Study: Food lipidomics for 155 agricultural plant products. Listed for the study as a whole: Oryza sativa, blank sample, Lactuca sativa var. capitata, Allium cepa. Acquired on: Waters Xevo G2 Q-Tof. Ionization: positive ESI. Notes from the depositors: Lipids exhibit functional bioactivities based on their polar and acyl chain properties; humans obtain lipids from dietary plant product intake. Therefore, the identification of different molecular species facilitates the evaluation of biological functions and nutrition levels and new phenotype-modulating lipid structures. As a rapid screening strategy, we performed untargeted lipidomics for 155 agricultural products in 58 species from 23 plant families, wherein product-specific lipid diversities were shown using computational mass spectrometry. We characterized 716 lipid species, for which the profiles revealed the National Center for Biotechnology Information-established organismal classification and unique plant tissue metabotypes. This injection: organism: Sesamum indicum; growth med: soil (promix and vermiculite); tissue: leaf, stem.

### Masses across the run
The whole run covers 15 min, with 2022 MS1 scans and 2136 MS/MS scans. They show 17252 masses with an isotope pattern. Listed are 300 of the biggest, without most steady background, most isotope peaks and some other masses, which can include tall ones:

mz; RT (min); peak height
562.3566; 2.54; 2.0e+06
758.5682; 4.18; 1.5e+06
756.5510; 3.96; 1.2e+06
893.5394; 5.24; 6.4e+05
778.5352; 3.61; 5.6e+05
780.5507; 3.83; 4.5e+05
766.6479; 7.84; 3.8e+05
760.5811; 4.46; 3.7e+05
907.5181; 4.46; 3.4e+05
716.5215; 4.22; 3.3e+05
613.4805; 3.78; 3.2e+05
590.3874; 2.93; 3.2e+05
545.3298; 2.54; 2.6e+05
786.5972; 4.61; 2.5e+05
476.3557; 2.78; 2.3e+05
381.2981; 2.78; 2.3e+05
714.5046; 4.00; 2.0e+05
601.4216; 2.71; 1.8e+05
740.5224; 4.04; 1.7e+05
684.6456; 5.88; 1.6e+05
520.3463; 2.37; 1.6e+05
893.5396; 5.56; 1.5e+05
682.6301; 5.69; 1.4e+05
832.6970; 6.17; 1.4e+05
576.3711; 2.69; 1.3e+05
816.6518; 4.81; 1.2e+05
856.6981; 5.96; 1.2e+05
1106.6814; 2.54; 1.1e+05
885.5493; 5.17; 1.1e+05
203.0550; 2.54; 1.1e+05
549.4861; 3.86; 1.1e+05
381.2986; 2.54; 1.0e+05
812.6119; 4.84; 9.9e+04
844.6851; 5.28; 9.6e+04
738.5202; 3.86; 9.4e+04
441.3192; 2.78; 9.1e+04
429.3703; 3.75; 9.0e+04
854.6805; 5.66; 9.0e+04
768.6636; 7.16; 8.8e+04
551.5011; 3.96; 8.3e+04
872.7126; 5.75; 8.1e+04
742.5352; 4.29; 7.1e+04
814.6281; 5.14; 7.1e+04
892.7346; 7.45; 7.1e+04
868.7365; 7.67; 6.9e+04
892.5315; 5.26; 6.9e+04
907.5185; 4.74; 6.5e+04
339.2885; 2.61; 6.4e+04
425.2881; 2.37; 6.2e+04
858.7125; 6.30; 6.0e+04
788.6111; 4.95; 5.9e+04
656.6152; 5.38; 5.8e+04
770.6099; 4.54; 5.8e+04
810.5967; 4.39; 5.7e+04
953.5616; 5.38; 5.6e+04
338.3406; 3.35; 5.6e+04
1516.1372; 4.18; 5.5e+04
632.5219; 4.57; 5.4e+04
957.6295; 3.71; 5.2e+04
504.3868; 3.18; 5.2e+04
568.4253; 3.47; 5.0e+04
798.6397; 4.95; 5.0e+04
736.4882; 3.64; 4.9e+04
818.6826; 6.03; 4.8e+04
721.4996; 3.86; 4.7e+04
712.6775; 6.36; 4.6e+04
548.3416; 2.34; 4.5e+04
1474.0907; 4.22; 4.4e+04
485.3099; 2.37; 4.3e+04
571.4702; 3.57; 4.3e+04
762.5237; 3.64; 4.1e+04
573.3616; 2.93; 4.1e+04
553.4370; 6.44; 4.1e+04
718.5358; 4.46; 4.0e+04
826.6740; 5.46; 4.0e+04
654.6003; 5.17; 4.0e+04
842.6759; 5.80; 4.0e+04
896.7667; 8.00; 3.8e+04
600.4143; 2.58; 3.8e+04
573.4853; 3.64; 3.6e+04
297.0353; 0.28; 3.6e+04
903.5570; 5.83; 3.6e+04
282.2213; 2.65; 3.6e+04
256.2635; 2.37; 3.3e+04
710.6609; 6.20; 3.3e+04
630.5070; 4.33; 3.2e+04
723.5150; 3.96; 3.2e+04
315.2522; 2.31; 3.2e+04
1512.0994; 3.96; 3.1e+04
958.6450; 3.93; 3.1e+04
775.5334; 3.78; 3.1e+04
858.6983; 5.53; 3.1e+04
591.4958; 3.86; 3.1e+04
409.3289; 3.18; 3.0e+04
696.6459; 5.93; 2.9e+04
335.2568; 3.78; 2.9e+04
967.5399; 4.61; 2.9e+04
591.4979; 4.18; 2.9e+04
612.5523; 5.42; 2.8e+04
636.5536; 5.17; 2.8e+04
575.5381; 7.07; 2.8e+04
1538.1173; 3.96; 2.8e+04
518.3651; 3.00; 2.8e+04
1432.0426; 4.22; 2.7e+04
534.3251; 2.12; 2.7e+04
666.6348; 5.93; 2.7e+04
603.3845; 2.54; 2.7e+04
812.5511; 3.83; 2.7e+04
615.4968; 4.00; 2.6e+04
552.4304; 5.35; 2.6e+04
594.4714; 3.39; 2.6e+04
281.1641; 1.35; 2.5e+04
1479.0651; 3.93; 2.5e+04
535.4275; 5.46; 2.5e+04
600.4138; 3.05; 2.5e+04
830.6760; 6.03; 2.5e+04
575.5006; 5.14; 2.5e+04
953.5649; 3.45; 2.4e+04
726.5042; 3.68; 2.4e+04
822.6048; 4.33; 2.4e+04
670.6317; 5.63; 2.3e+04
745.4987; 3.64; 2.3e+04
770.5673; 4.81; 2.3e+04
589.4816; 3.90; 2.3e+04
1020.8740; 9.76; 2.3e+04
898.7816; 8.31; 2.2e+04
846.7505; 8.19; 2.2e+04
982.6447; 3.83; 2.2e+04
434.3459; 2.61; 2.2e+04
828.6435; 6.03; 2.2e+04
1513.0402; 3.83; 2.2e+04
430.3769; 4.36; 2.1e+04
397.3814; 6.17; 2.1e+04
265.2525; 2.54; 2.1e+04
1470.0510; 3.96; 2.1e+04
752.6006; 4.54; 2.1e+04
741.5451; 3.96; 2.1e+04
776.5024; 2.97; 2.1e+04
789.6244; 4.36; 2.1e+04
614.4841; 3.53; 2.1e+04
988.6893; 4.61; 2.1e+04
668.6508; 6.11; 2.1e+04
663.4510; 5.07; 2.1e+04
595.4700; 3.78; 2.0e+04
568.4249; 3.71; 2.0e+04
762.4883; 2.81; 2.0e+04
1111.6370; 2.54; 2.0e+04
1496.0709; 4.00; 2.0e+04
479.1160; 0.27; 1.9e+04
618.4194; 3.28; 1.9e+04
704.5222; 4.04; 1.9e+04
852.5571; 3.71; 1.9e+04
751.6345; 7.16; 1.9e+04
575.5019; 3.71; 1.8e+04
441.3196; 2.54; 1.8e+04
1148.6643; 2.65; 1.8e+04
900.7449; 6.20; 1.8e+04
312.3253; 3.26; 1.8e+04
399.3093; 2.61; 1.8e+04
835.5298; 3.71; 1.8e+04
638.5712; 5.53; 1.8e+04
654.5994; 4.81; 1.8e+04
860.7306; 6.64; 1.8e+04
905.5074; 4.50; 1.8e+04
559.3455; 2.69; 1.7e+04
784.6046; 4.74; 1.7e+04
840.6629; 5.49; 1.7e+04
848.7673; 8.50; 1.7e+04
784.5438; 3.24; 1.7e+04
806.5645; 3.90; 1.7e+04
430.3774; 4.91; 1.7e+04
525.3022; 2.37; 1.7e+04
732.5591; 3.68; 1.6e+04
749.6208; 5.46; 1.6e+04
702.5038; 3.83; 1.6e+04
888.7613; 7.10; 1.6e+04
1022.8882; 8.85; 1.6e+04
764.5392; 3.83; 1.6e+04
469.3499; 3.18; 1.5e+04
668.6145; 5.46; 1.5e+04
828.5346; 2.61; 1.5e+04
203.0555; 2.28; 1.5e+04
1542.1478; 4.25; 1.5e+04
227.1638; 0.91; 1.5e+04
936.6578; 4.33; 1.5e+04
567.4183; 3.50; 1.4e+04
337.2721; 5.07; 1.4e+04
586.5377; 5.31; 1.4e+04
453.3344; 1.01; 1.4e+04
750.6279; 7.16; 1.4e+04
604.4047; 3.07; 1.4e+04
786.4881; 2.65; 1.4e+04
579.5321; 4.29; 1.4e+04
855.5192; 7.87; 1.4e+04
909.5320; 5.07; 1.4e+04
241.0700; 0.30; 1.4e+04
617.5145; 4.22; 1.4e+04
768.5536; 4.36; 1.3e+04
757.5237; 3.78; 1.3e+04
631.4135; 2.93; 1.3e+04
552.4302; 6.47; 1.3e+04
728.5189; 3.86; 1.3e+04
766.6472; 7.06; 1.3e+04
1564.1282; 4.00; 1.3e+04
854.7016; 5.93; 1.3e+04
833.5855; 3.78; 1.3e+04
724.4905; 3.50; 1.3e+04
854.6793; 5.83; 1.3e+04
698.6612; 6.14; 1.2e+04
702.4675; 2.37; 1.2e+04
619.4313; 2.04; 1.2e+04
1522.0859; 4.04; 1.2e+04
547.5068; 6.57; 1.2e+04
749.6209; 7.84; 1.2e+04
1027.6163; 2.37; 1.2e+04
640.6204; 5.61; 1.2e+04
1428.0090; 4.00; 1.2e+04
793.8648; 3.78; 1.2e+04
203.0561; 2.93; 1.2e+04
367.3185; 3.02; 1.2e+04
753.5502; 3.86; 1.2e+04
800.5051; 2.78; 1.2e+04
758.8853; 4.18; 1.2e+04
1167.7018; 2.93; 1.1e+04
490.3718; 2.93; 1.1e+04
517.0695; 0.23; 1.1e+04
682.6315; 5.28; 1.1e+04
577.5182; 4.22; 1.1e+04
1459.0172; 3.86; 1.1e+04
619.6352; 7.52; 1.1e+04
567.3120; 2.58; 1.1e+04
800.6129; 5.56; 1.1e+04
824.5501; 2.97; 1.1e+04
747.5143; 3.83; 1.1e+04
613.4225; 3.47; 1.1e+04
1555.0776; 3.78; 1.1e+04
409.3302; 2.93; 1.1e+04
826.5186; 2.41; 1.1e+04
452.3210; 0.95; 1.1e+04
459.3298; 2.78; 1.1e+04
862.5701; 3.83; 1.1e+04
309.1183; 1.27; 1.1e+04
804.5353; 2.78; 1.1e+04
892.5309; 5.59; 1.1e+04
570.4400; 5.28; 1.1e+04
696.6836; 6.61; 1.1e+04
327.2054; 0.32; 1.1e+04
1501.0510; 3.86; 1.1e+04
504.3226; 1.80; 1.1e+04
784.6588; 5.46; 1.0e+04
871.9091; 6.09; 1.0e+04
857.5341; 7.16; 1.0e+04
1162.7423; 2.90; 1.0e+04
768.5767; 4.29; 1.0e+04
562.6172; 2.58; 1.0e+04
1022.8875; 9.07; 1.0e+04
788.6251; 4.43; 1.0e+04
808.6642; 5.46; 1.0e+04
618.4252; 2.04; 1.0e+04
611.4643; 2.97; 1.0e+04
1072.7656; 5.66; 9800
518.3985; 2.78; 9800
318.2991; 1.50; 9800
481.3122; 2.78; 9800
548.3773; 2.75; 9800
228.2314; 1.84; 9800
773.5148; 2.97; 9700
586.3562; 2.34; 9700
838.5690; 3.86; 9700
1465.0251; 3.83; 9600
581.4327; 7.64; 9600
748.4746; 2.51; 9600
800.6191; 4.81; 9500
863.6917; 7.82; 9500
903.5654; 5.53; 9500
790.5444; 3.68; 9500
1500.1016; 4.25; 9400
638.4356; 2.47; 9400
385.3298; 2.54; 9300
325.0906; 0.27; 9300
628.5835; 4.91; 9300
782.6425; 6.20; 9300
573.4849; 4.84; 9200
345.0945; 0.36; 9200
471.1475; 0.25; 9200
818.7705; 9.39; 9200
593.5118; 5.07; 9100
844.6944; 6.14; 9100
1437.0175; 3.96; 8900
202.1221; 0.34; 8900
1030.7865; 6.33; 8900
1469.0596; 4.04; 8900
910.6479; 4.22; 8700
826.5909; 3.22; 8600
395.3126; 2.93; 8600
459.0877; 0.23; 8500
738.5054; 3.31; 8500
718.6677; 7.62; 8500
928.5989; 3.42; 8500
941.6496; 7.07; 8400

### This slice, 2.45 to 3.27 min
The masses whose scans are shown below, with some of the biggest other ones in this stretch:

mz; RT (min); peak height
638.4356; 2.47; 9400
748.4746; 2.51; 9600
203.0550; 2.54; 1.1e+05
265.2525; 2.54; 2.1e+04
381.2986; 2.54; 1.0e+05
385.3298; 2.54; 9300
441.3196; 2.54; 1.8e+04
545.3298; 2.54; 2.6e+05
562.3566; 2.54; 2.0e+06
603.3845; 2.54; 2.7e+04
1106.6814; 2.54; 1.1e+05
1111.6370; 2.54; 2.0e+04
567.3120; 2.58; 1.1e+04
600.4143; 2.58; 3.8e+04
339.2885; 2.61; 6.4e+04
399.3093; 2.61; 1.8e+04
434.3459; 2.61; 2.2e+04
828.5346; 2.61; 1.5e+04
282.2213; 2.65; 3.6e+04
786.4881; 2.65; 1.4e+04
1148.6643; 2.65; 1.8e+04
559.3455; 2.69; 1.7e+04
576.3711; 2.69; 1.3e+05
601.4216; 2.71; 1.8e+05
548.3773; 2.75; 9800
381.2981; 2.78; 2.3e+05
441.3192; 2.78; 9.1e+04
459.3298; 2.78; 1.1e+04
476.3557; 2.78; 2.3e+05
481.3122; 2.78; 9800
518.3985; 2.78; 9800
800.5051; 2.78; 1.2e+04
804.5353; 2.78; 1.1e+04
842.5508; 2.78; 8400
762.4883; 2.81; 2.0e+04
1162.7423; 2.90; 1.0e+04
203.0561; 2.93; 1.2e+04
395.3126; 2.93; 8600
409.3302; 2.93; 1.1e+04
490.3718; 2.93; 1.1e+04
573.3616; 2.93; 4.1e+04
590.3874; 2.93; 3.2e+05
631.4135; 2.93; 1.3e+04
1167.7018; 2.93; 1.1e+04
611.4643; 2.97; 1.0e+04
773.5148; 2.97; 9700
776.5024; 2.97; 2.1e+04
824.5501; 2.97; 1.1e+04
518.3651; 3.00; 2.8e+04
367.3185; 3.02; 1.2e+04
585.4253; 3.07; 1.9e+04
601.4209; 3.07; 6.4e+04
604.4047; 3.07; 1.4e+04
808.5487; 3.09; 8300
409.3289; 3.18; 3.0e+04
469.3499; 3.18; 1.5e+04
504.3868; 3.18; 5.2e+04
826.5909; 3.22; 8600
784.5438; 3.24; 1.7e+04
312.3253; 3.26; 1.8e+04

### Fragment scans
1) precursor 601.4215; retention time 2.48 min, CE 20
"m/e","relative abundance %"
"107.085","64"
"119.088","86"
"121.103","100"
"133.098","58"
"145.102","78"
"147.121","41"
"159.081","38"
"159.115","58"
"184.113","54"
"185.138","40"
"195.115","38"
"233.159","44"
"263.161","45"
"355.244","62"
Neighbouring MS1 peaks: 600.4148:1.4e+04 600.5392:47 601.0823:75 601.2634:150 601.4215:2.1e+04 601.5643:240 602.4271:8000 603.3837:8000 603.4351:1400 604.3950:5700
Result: Ion formula C40H57O4+; adduct and structure open. This scan alone may not settle the call. Some main peaks are unassigned, so the spectrum may be mixed.

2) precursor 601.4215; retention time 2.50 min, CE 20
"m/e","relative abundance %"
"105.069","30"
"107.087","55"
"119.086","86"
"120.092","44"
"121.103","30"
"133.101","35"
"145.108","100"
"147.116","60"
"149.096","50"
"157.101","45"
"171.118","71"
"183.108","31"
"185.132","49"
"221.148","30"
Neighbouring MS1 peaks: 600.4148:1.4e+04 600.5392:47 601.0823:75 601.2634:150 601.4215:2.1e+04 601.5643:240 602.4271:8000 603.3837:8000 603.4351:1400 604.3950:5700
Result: Ion formula C40H57O4+; adduct and structure open. This scan alone may not settle the call. Confidence 0.97.
Ranked candidates for C40H56O4 [M+H]+: 9% 9'-cis-neoxanthin, CC(C=C=C1C(C)(C)CC(O)CC1(C)O)=CC=CC(C)=CC=CC=C(C)C=CC=C(C)C=CC12OC1(C)CC(O)CC2(C)C | 4% Nostoxanthin, CC(C=CC=C(C)C=CC1=C(C)CC(O)C(O)C1(C)C)=CC=CC=C(C)C=CC=C(C)C=CC1=C(C)CC(O)C(O)C1(C)C | 87% none of these
Fragment ions: 185.132: C14H17+ | 171.118: C13H15+ | 157.101: C12H13+ | 149.096: C10H13O+ | 147.116: C11H15+ | 133.101: C10H13+ | 119.086: C9H11+ | 107.087: C8H11+ | 105.069: C8H9+

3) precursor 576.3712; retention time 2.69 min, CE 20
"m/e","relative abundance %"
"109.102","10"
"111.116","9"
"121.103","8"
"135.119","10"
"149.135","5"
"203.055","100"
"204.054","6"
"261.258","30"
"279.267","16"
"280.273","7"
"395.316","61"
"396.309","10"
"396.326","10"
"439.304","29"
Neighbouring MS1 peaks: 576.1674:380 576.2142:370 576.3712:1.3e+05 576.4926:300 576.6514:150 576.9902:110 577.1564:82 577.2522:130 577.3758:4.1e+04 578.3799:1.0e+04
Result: Ion C29H54NO10+, likely [M+NH4]+ of C29H50O10; structure open. Confidence 0.92.
Fragment ions: 439.304: C25H43O6+ (loss of C4H11NO4) | 396.326: C27H42NO+ | 396.309: C23H42NO4+ (loss of C6H12O6) | 395.316: C24H43O4+ (loss of C5H11NO6) | 279.267: C19H35O+ | 261.258: C19H33+ | 203.055: C8H11O6+ | 135.119: C10H15+ | 111.116: C8H15+ | 109.102: C8H13+

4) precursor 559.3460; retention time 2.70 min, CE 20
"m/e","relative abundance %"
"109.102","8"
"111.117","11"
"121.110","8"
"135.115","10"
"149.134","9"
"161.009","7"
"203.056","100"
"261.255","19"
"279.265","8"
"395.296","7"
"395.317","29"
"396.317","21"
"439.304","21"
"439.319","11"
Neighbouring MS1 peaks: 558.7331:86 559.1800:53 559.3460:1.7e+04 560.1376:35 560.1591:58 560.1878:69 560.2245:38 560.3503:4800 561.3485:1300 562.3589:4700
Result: Elutes with scan 3, and the two masses fit one molecule, C29H50O10, as [M+NH4]+ there and [M+H]+ here. The ion is then C29H51O10+.
Fragment ions: 439.304: C25H43O6+ (loss of C4H8O4) | 395.317: C24H43O4+ (loss of C5H8O6) | 279.265: C19H35O+ | 261.255: C19H33+ | 203.056: C8H11O6+ | 161.009: C5H5O6+ | 149.134: C11H17+ | 135.115: C10H15+ | 111.117: C8H15+ | 109.102: C8H13+

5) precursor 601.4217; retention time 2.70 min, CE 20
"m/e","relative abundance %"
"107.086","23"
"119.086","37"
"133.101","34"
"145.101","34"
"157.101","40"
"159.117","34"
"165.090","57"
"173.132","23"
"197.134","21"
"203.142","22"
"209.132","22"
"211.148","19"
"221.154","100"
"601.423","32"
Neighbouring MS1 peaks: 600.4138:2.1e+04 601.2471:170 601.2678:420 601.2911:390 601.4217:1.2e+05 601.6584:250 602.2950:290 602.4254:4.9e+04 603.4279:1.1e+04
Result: Ion formula C40H57O4+; adduct and structure open. Confidence 1.00. Class: Prenol lipids.
Fragment ions: 601.423: C40H57O4+ precursor | 221.154: C14H21O2+ | 211.148: C16H19+ | 209.132: C16H17+ | 203.142: C14H19O+ | 197.134: C15H17+ | 173.132: C13H17+ | 165.090: C10H13O2+ | 159.117: C12H15+ | 157.101: C12H13+ | 145.101: C11H13+ | 133.101: C10H13+ | 119.086: C9H11+ | 107.086: C8H11+

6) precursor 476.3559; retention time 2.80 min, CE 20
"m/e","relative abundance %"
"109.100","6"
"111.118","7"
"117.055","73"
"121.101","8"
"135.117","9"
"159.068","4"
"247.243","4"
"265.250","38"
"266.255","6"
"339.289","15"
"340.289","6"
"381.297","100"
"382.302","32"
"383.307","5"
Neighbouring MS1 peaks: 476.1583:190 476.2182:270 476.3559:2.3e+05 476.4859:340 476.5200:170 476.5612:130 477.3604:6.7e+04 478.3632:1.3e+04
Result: Ion C25H50NO7+, likely [M+NH4]+ of C25H46O7; structure open. Confidence 0.95.
Ranked candidates for C25H46O7 [M+NH4]+: 9% CCCCCCCCCCCCCCCC(CC(=O)OC(CO)COC(C)=O)OC(C)=O | 91% none of these
Fragment ions: 381.297: C23H41O4+ | 339.289: C21H39O3+ (loss of C4H11NO4) | 265.250: C18H33O+ | 135.117: C10H15+ | 121.101: C9H13+ | 117.055: C5H9O3+ | 111.118: C8H15+ | 109.100: C8H13+

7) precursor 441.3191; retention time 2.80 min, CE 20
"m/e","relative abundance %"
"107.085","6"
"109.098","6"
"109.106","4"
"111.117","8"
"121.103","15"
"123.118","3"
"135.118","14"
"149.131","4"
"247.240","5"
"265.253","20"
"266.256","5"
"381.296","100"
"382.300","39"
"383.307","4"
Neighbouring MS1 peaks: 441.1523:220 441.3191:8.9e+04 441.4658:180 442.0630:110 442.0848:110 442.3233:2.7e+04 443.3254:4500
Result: Ion formula probably C25H45O6+.
Fragment ions: 381.296: C23H41O4+ (loss of C2H4O2) | 265.253: C18H33O+ (loss of C7H12O5) | 247.240: C18H31+ (loss of C7H14O6) | 149.131: C11H17+ | 135.118: C10H15+ | 111.117: C8H15+ | 107.085: C8H11+

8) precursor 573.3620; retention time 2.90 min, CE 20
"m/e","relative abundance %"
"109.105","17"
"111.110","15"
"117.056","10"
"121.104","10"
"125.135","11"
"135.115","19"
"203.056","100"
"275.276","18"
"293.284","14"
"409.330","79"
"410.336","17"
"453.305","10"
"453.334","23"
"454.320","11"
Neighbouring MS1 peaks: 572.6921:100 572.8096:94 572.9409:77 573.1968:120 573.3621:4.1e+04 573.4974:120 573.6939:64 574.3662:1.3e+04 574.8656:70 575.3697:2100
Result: Ion formula probably C30H53O10+. This ion alone may not settle the call. Confidence 0.73.
Fragment ions: 409.330: C25H45O4+ (loss of C5H8O6) | 293.284: C20H37O+ | 275.276: C20H35+ | 203.056: C8H11O6+ | 135.115: C10H15+ | 117.056: C5H9O3+

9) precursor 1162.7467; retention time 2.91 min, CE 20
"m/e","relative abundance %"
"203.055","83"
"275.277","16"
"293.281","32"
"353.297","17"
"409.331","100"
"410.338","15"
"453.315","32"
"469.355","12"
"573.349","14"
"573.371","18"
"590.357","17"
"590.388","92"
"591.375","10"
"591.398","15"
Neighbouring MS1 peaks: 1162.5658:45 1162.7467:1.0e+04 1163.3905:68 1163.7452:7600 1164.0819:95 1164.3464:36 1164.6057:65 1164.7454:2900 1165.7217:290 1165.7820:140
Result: Comes out with scan 8, and together they fit one molecule, C30H52O10, as [M+H]+ there and [2M+NH4]+ here. So this ion is probably C60H108NO20+.
Fragment ions: 469.355: C27H49O6+ | 453.315: C33H41O+ | 409.331: C25H45O4+ | 293.281: C20H37O+ | 203.055: C8H11O6+

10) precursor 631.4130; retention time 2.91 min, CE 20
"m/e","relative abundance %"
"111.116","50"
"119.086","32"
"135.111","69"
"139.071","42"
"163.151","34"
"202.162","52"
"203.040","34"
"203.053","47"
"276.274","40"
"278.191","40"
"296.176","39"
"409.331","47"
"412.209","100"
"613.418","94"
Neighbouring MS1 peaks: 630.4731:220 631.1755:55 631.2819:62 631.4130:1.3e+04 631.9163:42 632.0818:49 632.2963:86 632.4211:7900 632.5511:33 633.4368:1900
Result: Ion formula probably C32H59N2O10+. This ion alone may not settle the call. Confidence 0.73.
Fragment ions: 278.191: C20H24N+ | 139.071: C3H11N2O4+ | 135.111: C5H15N2O2+ | 119.086: C9H11+ | 111.116: C8H15+

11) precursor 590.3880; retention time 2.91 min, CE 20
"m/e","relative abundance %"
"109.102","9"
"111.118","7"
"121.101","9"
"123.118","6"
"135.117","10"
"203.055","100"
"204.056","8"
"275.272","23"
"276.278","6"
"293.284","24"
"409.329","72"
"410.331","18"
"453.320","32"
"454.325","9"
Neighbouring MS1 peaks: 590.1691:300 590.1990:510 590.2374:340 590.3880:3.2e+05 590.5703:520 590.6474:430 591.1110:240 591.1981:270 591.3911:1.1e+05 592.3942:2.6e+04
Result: Appears at about the same time as scan 8, and together they fit one molecule, C30H52O10, as [M+H]+ there and [M+NH4]+ here. So this ion is probably C30H56NO10+.
Fragment ions: 453.320: C26H45O6+ (loss of C4H11NO4) | 409.329: C25H45O4+ (loss of C5H11NO6) | 293.284: C20H37O+ | 275.272: C20H35+ | 203.055: C8H11O6+ | 135.117: C10H15+ | 123.118: C9H15+ | 121.101: C9H13+ | 111.118: C8H15+ | 109.102: C8H13+

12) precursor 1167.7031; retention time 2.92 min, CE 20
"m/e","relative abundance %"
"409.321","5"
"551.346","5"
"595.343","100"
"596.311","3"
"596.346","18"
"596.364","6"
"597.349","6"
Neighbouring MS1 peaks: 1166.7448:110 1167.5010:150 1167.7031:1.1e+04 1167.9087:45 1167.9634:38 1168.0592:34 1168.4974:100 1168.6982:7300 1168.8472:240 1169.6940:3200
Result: Elutes with scan 11, and the two masses fit one molecule, C30H52O10, as [M+NH4]+ there and [2M+Na]+ here. That would make the ion C60H104NaO20+.

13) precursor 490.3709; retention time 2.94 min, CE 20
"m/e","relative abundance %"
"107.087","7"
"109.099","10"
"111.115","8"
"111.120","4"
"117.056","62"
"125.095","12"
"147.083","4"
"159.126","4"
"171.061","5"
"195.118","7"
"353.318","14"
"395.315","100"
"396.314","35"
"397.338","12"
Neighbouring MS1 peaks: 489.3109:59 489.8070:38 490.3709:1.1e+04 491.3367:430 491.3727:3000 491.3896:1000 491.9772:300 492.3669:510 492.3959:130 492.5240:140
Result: Fragments with one fitting formula: 111.115 C8H15+, 107.087 C8H11+. No formula scored well. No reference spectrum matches.

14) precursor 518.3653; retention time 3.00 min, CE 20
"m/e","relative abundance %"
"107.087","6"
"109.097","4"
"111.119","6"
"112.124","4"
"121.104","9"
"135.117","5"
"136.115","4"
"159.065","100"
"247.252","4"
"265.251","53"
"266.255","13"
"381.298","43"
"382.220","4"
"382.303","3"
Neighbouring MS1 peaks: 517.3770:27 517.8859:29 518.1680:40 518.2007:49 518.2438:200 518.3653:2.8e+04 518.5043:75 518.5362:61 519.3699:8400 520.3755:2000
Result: Ion C27H52NO8+, likely [M+NH4]+ of C27H48O8; structure open. Confidence 0.94.
Ranked candidates for C27H48O8 [M+NH4]+: 45% 2,3-diacetyloxypropyl 12-acetyloxyoctadecanoate, CCCCCCC(CCCCCCCCCCC(=O)OCC(COC(C)=O)OC(C)=O)OC(C)=O | 7% 1,3-diacetyloxypropan-2-yl 12-acetyloxyoctadecanoate, CCCCCCC(CCCCCCCCCCC(=O)OC(COC(C)=O)COC(C)=O)OC(C)=O | 6% CCCCCCCC(CCCCCCCCCC(=O)OCC(COC(C)=O)OC(C)=O)OC(C)=O | 4% 2,3-diacetyloxypropyl 9-acetyloxyoctadecanoate, CCCCCCCCCC(CCCCCCCC(=O)OCC(COC(C)=O)OC(C)=O)OC(C)=O | 3% 1,3-diacetyloxypropan-2-yl 10-acetyloxyoctadecanoate, CCCCCCCCC(CCCCCCCCC(=O)OC(COC(C)=O)COC(C)=O)OC(C)=O | 35% none of these
Fragment ions: 381.298: C23H41O4+ (loss of C4H11NO4) | 265.251: C18H33O+ | 159.065: C7H11O4+ | 135.117: C10H15+ | 111.119: C8H15+ | 107.087: C8H11+

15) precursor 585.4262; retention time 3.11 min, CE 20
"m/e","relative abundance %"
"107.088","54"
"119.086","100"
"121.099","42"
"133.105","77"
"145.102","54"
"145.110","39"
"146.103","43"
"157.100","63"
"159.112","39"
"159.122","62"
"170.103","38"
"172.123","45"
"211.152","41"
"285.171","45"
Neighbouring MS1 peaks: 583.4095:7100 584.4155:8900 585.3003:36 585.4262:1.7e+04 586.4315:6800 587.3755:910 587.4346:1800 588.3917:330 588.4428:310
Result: Ion formula probably C40H57O3+. Some main peaks are unassigned, so the spectrum may be mixed.

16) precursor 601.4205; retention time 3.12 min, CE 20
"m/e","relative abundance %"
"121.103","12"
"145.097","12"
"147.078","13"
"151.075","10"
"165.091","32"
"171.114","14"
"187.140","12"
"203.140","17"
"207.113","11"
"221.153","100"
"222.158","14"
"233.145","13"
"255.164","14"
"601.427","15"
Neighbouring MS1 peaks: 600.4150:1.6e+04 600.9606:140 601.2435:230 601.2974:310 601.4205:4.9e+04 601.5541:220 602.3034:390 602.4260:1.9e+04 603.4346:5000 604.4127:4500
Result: Ion formula C40H57O4+; adduct and structure open. This scan alone may not settle the call.

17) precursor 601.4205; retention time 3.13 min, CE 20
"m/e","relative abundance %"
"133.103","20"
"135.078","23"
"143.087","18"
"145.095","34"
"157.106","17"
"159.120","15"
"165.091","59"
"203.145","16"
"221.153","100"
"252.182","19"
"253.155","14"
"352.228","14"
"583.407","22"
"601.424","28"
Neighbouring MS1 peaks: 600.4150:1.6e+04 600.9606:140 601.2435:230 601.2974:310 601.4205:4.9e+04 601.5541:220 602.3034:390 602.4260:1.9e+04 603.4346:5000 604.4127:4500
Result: Ion formula C40H57O4+; adduct and structure open. This scan alone may not settle the call. Some main peaks are unassigned, so the spectrum may be mixed.

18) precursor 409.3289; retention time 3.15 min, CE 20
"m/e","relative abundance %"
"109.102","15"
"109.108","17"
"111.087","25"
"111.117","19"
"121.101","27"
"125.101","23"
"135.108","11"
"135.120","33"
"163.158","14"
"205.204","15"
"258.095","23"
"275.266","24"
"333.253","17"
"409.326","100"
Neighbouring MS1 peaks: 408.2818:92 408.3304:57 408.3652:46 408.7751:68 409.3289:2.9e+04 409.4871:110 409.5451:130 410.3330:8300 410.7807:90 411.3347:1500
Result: Fragments with one fitting formula: 111.117 C8H15+, 109.102 C8H13+. No formula scored well. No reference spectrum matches.

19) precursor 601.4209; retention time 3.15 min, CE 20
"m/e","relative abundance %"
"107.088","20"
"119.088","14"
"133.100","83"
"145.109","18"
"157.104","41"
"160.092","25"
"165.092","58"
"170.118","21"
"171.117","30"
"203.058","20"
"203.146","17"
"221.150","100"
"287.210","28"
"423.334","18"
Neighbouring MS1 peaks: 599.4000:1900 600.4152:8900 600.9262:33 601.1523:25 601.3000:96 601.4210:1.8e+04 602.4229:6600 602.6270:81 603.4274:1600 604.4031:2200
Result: Ion formula probably C35H57N2O6+. Confidence 0.68.
Ranked candidates for C35H53NO6 [M+NH4]+: 9% COC(=O)C(CCC=C(C)C)=C1C(OC(C)=O)CC2(C)C1CC(OCCC#N)C1C3(C)CCC(O)C(C)C3CCC12C | 6% COC(=O)C(CCC=C(C)C)=C1C(OC(C)=O)CC2(C)C1CC(O)C1C3(C)CCC(OCCC#N)C(C)C3CCC12C | 85% none of these
Fragment ions: 287.210: C18H27N2O+ | 221.150: C9H21N2O4+ | 171.117: C13H15+ | 170.118: C9H16NO2+ | 165.092: C10H13O2+ | 133.100: C10H13+

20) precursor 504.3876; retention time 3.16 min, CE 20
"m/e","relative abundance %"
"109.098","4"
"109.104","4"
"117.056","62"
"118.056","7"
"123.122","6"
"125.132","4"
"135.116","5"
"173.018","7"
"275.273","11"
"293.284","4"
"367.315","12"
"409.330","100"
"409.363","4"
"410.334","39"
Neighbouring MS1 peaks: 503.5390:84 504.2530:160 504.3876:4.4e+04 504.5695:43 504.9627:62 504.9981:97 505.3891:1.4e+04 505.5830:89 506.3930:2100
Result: Ion C27H54NO7+, likely [M+NH4]+ of C27H50O7; structure open. Confidence 0.96.
Ranked candidates for C27H50O7 [M+NH4]+: 49% 1-O-acetyl-2-O-[(3r)-3-(acetyloxy) eicosanoyl]-glycerol, CCCCCCCCCCCCCCCCCC(CC(=O)OC(CO)COC(C)=O)OC(C)=O | 51% none of these
Fragment ions: 409.330: C25H45O4+ | 293.284: C20H37O+ | 275.273: C20H35+ | 135.116: C10H15+ | 125.132: C9H17+ | 117.056: C5H9O3+

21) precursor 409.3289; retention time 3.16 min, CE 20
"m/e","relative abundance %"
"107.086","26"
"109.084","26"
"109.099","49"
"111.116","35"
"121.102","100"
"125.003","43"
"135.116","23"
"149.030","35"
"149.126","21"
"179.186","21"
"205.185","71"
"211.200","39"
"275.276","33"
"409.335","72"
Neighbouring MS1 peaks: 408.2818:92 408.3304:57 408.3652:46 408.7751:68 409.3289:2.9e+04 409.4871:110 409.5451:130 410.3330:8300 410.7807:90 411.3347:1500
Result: Appears at about the same time as scan 20, whose fragments include this mass, so it may be a piece formed before the scan. Going by this scan only: Fragments with one fitting formula: 121.102 C9H13+, 111.116 C8H15+. No formula scored well. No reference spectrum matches.

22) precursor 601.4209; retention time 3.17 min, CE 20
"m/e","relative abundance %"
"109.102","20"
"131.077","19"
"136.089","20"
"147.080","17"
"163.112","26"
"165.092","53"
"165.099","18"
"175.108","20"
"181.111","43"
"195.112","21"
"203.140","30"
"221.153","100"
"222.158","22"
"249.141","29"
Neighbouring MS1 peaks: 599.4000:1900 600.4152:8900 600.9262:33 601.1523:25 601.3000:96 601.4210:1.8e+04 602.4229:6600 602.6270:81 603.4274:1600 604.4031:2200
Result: Ion formula C40H57O4+; adduct and structure open. This scan alone may not settle the call. Some main peaks are unassigned, so the spectrum may be mixed.

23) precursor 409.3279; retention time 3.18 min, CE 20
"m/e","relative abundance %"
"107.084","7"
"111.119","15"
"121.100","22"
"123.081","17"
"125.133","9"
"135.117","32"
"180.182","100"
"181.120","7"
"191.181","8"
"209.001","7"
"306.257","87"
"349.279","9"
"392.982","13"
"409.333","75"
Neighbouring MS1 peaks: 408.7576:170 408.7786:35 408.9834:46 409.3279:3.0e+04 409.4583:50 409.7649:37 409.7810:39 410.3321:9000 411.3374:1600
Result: Comes out with scan 20, which has this ion among its fragments, so it may be a piece broken off in the ion source. Going by this scan only: Fragments with one fitting formula: 125.133 C9H17+. No formula scored well. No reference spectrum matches.

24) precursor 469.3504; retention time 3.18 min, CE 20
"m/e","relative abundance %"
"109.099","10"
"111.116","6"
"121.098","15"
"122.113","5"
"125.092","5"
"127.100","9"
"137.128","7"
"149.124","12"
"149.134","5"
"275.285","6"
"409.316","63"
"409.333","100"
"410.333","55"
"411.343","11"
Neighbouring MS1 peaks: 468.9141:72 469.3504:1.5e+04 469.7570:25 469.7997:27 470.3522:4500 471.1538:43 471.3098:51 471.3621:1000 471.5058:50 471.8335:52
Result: Ion formula probably C27H49O6+. Some main peaks are unassigned, so the spectrum may be mixed.

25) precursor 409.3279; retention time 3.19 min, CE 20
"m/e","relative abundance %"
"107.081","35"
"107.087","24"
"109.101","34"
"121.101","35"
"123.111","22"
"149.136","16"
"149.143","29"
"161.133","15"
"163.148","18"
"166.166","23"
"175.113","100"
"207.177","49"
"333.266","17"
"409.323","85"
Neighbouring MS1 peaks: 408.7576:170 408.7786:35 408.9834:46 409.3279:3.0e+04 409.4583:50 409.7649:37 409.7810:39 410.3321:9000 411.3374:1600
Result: Elutes with scan 20, whose fragments include this mass, so it may be a piece formed before the scan. Without that clue: Fragments with one fitting formula: 107.087 C8H11+. No formula scored well. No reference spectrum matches.

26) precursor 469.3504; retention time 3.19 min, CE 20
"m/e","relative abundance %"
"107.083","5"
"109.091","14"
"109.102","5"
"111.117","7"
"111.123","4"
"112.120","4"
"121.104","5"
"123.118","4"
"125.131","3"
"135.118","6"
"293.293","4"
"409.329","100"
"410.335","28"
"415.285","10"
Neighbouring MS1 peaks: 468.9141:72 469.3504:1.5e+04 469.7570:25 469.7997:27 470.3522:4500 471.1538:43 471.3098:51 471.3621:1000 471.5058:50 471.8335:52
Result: Ion formula probably C27H49O6+. Confidence 0.57.
Fragment ions: 409.329: C25H45O4+ (loss of C2H4O2) | 135.118: C10H15+ | 111.117: C8H15+ | 109.102: C8H13+

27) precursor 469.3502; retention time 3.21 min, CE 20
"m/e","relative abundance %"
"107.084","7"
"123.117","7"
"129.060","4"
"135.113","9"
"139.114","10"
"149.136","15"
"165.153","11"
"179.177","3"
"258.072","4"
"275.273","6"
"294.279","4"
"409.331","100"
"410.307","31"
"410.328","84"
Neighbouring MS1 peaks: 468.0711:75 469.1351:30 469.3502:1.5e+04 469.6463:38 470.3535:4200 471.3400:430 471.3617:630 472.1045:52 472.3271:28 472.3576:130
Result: Precursor loses C2H4O2 to 409.331. Fragments with one fitting formula: 123.117 C9H15+. No formula scored well. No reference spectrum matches.

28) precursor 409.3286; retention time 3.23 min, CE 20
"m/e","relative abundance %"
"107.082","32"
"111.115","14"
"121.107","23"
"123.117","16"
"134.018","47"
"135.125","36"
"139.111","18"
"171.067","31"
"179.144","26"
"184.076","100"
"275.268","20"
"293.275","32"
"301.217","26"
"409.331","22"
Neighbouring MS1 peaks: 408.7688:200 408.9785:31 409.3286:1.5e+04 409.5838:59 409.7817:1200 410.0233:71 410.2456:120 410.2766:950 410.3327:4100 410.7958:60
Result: Appears at about the same time as scan 20, which has this ion among its fragments, so it may be a piece broken off in the ion source. From this scan alone: Fragments with one fitting formula: 123.117 C9H15+, 111.115 C8H15+. No formula scored well. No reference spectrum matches.

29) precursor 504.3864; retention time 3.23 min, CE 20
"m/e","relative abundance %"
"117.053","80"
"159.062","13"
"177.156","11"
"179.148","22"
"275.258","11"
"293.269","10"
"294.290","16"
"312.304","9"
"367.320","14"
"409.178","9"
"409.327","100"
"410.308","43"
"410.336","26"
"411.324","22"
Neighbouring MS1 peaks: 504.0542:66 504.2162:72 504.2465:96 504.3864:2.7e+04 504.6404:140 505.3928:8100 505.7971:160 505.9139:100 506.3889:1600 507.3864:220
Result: Ion formula C27H54NO7+; adduct and structure open. This scan alone may not settle the call. Confidence 0.97.
Fragment ions: 410.308: C20H44NO7+ (loss of C7H10) | 409.327: C25H45O4+ | 367.320: C23H43O3+ (loss of C4H11NO4) | 275.258: C16H35O3+ | 117.053: C5H9O3+

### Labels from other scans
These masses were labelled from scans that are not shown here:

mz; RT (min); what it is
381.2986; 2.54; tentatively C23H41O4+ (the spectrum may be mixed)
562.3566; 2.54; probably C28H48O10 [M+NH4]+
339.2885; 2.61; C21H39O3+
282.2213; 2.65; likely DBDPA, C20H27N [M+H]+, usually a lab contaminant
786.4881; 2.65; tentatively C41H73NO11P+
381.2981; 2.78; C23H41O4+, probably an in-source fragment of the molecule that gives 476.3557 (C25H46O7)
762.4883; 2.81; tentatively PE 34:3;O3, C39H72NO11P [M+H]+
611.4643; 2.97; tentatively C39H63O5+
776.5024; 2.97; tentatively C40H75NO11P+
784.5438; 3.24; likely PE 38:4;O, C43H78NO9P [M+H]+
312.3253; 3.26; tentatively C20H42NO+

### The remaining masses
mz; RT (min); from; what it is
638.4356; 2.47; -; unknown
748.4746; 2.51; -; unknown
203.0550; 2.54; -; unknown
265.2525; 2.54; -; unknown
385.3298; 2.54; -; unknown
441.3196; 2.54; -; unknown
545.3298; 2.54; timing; probably [M+H]+ of the molecule that gives 562.3566 (C28H48O10)
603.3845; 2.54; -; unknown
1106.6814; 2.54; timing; probably [2M+NH4]+ of the molecule that gives 562.3566 (C28H48O10)
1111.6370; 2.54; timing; probably [2M+Na]+ of the molecule that gives 562.3566 (C28H48O10)
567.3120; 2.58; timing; probably [M+Na]+ of the molecule that gives 562.3566 (C28H48O10)
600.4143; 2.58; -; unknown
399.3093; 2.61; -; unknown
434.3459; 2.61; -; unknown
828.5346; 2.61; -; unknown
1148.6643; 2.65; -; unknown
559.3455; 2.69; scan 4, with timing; probably [M+H]+ of the molecule that gives 576.3711 (C29H50O10)
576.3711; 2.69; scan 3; probably C29H50O10 [M+NH4]+
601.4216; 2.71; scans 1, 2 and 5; probably C40H57O4+ (the spectrum may be mixed)
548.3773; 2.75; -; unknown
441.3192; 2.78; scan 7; tentatively C25H45O6+
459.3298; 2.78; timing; probably [M+H]+ of the molecule that gives 476.3557 (C25H46O7)
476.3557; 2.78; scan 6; probably C25H46O7 [M+NH4]+
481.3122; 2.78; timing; probably [M+Na]+ of the molecule that gives 476.3557 (C25H46O7)
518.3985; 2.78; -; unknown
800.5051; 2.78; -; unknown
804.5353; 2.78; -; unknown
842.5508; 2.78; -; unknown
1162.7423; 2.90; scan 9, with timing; probably [2M+NH4]+ of the molecule that gives 590.3874 (C30H52O10)
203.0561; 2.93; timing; probably an in-source fragment of the molecule that gives 590.3874 (C30H52O10)
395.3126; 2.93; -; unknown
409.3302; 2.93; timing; probably an in-source fragment of the molecule that gives 590.3874 (C30H52O10)
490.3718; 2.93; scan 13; unknown
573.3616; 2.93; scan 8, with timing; probably [M+H]+ of the molecule that gives 590.3874 (C30H52O10)
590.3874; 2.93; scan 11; probably C30H52O10 [M+NH4]+
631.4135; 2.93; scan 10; tentatively C32H59N2O10+
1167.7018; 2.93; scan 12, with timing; probably [2M+Na]+ of the molecule that gives 590.3874 (C30H52O10)
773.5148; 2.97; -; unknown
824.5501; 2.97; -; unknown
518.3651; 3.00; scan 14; probably C27H48O8 [M+NH4]+
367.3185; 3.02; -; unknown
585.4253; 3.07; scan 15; tentatively C40H57O3+ (the spectrum may be mixed)
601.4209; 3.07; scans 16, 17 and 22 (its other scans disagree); probably C40H57O4+
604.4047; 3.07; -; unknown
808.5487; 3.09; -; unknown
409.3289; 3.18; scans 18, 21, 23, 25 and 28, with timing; probably an in-source fragment of the molecule that gives 504.3868 (C27H50O7)
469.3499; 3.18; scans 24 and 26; tentatively C27H49O6+ (the spectrum may be mixed)
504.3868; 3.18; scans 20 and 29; probably C27H50O7 [M+NH4]+
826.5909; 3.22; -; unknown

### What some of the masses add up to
- At 2.54 min, 5 masses probably come from one molecule, C28H48O10: 562.3566 [M+NH4]+, 545.3298 [M+H]+, 567.3120 [M+Na]+, 1111.6370 [2M+Na]+ and 1106.6814 [2M+NH4]+.
- At 2.69 min, 2 masses probably come from one molecule, C29H50O10: 576.3711 [M+NH4]+ and 559.3455 [M+H]+.
- At 2.78 min, 4 masses probably come from one molecule, C25H46O7: 476.3557 [M+NH4]+, 459.3298 [M+H]+, 481.3122 [M+Na]+ and 381.2981 fragment.
- At 2.93 min, 6 masses probably come from one molecule, C30H52O10: 590.3874 [M+NH4]+, 573.3616 [M+H]+, 1167.7018 [2M+Na]+, 1162.7423 [2M+NH4]+, 203.0561 fragment and 409.3302 fragment.
- At 3.18 min, 2 masses probably come from one molecule, C27H50O7: 504.3868 [M+NH4]+ and 409.3289 fragment.